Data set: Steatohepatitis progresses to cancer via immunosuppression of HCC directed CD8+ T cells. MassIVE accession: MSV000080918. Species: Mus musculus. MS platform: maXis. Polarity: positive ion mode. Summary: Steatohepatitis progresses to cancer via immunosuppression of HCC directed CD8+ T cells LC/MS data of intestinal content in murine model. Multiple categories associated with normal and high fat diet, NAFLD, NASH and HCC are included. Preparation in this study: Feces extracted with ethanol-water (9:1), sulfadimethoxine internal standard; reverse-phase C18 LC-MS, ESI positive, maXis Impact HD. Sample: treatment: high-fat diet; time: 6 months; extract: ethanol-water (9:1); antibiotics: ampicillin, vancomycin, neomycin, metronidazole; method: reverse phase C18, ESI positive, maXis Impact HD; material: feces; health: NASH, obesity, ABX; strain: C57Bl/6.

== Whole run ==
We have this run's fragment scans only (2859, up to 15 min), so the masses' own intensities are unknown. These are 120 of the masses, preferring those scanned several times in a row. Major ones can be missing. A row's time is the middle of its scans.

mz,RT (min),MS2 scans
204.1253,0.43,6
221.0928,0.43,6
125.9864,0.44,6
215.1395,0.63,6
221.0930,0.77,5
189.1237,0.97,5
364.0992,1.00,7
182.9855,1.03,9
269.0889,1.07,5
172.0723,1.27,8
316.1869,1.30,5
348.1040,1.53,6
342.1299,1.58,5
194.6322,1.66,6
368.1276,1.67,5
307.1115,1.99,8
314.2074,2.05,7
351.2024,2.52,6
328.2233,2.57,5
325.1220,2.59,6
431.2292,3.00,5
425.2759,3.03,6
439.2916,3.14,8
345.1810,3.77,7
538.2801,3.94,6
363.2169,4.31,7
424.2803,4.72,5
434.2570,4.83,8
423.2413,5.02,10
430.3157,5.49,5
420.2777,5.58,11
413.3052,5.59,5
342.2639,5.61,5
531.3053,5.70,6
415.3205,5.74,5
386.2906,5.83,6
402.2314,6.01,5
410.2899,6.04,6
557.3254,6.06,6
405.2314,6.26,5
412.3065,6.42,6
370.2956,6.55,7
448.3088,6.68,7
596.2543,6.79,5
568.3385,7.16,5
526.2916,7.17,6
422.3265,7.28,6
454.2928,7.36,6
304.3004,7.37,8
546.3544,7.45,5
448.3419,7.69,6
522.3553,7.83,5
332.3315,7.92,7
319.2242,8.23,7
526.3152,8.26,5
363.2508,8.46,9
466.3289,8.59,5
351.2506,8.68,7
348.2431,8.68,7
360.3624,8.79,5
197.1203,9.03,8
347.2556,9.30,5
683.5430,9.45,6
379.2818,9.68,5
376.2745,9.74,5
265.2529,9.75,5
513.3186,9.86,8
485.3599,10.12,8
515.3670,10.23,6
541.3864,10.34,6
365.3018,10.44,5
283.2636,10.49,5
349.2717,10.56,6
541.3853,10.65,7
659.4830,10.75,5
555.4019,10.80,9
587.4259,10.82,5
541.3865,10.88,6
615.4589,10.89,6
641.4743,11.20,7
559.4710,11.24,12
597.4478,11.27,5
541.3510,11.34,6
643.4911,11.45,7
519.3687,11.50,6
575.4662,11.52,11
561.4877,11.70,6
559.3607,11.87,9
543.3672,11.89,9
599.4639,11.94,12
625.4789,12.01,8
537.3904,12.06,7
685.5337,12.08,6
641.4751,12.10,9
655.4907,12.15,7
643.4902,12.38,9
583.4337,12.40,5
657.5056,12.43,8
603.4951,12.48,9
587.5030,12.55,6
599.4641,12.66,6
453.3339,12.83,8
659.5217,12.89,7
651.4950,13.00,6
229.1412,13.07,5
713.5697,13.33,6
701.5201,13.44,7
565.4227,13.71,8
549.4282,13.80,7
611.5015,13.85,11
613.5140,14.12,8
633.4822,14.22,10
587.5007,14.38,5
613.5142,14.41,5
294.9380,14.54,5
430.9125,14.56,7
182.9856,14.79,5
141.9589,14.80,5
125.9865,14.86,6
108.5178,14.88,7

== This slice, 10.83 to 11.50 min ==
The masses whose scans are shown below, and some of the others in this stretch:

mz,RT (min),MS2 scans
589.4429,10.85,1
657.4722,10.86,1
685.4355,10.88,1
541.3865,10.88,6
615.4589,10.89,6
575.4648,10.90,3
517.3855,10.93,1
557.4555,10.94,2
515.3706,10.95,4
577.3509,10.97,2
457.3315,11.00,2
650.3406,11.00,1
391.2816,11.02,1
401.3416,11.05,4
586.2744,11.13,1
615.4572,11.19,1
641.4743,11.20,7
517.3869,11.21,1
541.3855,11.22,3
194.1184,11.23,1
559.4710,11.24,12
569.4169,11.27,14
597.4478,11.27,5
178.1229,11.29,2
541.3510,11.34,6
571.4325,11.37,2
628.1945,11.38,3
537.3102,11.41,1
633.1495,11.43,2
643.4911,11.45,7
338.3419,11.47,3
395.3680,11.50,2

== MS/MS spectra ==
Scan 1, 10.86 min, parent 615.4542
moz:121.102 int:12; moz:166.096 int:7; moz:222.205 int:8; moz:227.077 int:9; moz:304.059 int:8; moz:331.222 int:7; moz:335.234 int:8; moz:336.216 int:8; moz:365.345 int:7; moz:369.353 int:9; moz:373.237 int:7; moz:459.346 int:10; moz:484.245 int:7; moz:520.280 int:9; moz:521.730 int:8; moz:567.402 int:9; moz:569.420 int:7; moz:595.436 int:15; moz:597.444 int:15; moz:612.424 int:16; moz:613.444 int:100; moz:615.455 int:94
Mass differences fit H2O to 597.444. By mass alone: 121.102 C9H13+.

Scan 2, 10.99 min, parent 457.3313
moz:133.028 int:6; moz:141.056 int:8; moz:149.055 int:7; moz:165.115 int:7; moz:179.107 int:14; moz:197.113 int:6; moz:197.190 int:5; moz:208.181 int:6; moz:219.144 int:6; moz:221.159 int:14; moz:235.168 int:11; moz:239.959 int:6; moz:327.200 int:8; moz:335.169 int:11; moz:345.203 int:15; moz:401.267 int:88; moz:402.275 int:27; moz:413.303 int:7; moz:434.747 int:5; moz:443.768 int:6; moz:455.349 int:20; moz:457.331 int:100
Best ion formula, uncertain: C29H45O4+.

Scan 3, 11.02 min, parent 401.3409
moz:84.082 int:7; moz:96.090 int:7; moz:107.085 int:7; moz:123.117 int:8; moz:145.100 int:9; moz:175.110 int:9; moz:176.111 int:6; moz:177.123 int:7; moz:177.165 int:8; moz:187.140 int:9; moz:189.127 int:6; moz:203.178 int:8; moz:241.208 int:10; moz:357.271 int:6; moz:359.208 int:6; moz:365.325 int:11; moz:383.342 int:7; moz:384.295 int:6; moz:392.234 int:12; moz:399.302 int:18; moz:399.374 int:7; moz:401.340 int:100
By mass alone: 123.117 C9H15+, 107.085 C8H11+.

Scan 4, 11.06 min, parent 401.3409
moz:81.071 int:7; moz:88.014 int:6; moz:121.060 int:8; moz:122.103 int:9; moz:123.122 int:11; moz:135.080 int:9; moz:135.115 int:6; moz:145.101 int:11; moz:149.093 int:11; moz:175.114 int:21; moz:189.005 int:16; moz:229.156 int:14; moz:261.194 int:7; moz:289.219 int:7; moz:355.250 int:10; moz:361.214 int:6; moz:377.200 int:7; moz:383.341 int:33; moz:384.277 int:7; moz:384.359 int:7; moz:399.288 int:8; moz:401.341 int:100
Best ion formula, uncertain: C27H45O2+.

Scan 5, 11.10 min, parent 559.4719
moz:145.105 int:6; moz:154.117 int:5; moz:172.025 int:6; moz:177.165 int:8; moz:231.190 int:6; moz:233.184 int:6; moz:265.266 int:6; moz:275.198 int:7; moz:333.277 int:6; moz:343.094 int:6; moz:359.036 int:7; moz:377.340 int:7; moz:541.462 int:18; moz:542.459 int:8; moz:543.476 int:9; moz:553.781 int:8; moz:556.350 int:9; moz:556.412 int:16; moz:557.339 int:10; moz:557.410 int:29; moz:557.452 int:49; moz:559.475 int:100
Best ion formula, uncertain: C36H63O4+.

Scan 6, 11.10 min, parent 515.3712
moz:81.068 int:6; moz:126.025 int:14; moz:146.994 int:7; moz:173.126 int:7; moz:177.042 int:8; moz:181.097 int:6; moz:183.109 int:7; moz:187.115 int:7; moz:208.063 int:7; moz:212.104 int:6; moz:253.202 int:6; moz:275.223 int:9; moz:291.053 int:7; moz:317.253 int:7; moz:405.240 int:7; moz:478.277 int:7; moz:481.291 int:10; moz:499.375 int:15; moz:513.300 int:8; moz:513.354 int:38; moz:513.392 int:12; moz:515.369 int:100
Best ion formula, uncertain: C30H52NaO5+. A better scan would help confirm this.

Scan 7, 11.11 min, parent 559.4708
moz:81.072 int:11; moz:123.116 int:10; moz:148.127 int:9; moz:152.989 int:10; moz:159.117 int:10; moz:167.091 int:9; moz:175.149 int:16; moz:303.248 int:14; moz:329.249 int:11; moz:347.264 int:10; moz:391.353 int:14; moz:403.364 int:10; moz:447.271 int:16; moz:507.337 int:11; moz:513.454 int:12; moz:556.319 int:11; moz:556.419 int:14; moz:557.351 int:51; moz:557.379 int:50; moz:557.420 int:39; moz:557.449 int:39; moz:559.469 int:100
Best ion formula, uncertain: C36H63O4+. A better scan would help confirm this. Much of the strong signal is not assigned to this ion.

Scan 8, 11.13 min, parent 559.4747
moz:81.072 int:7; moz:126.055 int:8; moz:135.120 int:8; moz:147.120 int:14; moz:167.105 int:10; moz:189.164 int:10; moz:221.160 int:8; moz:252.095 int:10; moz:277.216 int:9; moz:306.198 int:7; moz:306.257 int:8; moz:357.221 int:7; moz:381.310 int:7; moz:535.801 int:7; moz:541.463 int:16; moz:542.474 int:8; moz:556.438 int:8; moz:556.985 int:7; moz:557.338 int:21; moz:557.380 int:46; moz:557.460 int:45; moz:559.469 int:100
Mass differences fit H2O to 541.463. By mass alone: 126.055 C6H8NO2+.

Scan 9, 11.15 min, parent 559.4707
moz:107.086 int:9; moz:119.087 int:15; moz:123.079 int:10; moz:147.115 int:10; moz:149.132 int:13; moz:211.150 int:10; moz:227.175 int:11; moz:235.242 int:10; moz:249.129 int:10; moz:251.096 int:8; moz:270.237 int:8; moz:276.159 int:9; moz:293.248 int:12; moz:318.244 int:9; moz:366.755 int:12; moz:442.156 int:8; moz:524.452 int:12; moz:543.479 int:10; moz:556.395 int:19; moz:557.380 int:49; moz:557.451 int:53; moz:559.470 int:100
Best ion formula, uncertain: C36H63O4+. A better scan would help confirm this.

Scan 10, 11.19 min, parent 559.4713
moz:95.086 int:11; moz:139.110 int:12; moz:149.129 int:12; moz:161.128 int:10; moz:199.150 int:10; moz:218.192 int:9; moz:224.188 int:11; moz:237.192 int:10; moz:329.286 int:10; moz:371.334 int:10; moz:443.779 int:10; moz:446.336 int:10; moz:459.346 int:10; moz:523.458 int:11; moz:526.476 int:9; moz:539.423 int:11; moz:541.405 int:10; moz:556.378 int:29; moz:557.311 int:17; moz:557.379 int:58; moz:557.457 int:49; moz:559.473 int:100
Best ion formula, uncertain: C36H63O4+.

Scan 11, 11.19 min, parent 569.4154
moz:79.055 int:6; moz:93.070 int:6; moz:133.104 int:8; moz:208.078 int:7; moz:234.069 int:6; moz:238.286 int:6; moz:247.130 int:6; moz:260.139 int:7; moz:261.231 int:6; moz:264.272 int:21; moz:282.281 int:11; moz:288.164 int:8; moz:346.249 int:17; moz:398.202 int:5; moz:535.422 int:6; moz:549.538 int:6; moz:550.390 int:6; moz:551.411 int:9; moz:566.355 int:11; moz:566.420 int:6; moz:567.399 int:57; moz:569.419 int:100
Best ion formula, uncertain: C34H58NaO5+. This ion alone may not settle the call.

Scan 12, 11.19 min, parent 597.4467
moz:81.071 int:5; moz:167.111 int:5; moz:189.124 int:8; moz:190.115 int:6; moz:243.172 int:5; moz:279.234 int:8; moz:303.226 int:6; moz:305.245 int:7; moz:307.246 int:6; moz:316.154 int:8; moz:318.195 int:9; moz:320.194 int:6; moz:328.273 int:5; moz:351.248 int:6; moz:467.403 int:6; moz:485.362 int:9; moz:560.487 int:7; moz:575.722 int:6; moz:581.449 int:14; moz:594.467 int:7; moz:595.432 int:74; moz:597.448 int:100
Best ion formula, uncertain: C36H62NaO5+. This ion alone may not settle the call.

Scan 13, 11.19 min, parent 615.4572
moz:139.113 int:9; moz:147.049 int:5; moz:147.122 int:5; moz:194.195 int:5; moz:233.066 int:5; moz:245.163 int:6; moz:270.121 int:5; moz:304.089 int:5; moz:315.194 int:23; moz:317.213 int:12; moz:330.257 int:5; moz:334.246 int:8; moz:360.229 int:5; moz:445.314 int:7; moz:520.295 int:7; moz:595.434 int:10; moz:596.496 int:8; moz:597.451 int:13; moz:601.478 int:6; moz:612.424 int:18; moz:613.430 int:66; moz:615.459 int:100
Best ion formula, uncertain: C36H64NaO6+. A better scan would help confirm this.

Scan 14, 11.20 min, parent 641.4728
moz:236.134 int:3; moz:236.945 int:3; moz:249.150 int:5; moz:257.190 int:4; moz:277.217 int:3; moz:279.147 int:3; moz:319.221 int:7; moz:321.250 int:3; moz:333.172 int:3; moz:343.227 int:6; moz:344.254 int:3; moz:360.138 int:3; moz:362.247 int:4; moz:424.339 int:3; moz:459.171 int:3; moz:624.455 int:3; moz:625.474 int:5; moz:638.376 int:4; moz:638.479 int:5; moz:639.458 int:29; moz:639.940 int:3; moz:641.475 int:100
Best ion formula, uncertain: C38H66NaO6+. This ion alone may not settle the call.

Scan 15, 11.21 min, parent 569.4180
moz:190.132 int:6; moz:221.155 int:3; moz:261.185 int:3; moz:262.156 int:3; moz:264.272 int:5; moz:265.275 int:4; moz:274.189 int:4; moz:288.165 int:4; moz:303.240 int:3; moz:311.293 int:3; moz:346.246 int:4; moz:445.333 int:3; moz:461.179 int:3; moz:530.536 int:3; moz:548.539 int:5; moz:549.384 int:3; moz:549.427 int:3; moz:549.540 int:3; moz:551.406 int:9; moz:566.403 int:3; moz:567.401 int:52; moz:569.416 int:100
Best ion formula, uncertain: C34H58NaO5+. This ion alone may not settle the call.

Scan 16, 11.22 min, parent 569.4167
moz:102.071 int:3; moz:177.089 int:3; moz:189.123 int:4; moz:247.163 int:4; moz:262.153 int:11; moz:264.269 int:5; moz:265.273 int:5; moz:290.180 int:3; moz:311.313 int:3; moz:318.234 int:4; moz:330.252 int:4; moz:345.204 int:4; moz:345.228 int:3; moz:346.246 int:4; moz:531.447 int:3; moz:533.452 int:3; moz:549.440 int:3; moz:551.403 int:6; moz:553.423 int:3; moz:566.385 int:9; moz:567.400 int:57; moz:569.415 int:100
Best ion formula, uncertain: C34H58NaO5+. This ion alone may not settle the call.

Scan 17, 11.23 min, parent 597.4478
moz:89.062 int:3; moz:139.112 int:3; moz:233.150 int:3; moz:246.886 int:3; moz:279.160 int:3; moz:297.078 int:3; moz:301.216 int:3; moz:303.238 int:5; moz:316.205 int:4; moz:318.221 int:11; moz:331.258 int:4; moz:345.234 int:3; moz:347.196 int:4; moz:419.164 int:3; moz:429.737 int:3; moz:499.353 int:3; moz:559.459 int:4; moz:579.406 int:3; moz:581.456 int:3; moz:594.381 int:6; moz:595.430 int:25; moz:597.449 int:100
Best ion formula, uncertain: C36H62NaO5+. This ion alone may not settle the call.

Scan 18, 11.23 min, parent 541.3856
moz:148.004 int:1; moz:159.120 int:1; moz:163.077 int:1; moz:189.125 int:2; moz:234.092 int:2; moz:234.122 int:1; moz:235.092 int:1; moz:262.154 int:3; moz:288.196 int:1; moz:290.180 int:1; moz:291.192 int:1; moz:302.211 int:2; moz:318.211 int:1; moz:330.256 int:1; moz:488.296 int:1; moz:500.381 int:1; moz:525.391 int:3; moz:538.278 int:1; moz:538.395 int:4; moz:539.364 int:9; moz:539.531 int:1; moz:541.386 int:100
Best ion formula, uncertain: C32H54NaO5+. This ion alone may not settle the call.

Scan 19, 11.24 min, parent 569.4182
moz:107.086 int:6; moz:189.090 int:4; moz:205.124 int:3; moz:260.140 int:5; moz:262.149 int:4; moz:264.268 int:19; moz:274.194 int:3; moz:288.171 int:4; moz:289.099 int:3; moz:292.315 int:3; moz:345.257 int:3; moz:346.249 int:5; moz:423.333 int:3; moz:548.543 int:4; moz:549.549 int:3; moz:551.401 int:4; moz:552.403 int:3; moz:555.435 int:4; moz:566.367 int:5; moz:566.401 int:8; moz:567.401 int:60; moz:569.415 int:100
Best ion formula, uncertain: C34H58NaO5+. This ion alone may not settle the call.

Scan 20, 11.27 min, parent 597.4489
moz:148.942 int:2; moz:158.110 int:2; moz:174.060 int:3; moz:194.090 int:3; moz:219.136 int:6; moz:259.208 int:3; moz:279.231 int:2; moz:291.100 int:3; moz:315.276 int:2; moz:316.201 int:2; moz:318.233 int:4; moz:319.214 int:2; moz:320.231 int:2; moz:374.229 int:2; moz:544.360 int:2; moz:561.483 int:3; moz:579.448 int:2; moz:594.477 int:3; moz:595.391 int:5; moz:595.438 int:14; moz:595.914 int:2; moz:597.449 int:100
Best ion formula, uncertain: C38H61O5+. A better scan would help confirm this.

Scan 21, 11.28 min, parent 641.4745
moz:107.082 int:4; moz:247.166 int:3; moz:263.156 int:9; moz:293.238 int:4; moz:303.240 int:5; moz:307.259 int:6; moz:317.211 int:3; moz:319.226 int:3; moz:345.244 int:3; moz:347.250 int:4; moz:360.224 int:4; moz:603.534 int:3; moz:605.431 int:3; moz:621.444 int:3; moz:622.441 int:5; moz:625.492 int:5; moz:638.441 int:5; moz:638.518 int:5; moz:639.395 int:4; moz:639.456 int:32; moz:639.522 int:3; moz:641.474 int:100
Best ion formula, uncertain: C40H65O6+. A better scan would help confirm this.

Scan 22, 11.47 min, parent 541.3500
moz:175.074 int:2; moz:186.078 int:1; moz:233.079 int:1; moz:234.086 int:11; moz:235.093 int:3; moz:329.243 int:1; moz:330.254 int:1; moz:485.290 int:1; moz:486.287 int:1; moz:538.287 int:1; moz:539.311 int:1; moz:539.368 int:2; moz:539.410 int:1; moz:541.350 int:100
Best ion formula, uncertain: C31H50NaO6+.
Peaks: 175.074: C9H12NaO2+; 233.079: C11H14NaO4+; 234.086: C11H15NaO4+•; 235.093: C11H16NaO4+; 541.350: C31H50NaO6+ precursor

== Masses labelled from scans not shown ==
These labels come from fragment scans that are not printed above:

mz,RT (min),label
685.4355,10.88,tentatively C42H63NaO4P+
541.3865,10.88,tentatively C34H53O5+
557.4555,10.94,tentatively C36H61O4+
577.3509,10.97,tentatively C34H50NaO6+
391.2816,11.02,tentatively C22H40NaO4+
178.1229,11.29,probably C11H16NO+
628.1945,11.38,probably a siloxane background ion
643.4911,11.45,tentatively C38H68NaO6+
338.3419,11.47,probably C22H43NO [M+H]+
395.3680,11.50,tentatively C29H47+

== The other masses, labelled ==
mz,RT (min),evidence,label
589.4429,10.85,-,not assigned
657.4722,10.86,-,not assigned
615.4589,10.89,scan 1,not assigned
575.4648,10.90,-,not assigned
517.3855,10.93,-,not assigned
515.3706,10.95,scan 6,tentatively C30H52NaO5+
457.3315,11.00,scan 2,tentatively C29H45O4+
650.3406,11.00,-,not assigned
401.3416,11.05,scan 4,tentatively C27H45O2+
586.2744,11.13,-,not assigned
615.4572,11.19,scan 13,tentatively C36H64NaO6+
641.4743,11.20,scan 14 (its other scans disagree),tentatively C38H66NaO6+
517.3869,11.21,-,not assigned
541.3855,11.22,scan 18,tentatively C32H54NaO5+
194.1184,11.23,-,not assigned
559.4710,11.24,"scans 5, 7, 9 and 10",tentatively C36H63O4+
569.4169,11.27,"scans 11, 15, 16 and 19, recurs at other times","tentatively C34H58NaO5+ (perhaps background, or a peak's tail)"
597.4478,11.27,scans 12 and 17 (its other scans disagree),tentatively C36H62NaO5+
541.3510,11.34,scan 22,tentatively C31H50NaO6+
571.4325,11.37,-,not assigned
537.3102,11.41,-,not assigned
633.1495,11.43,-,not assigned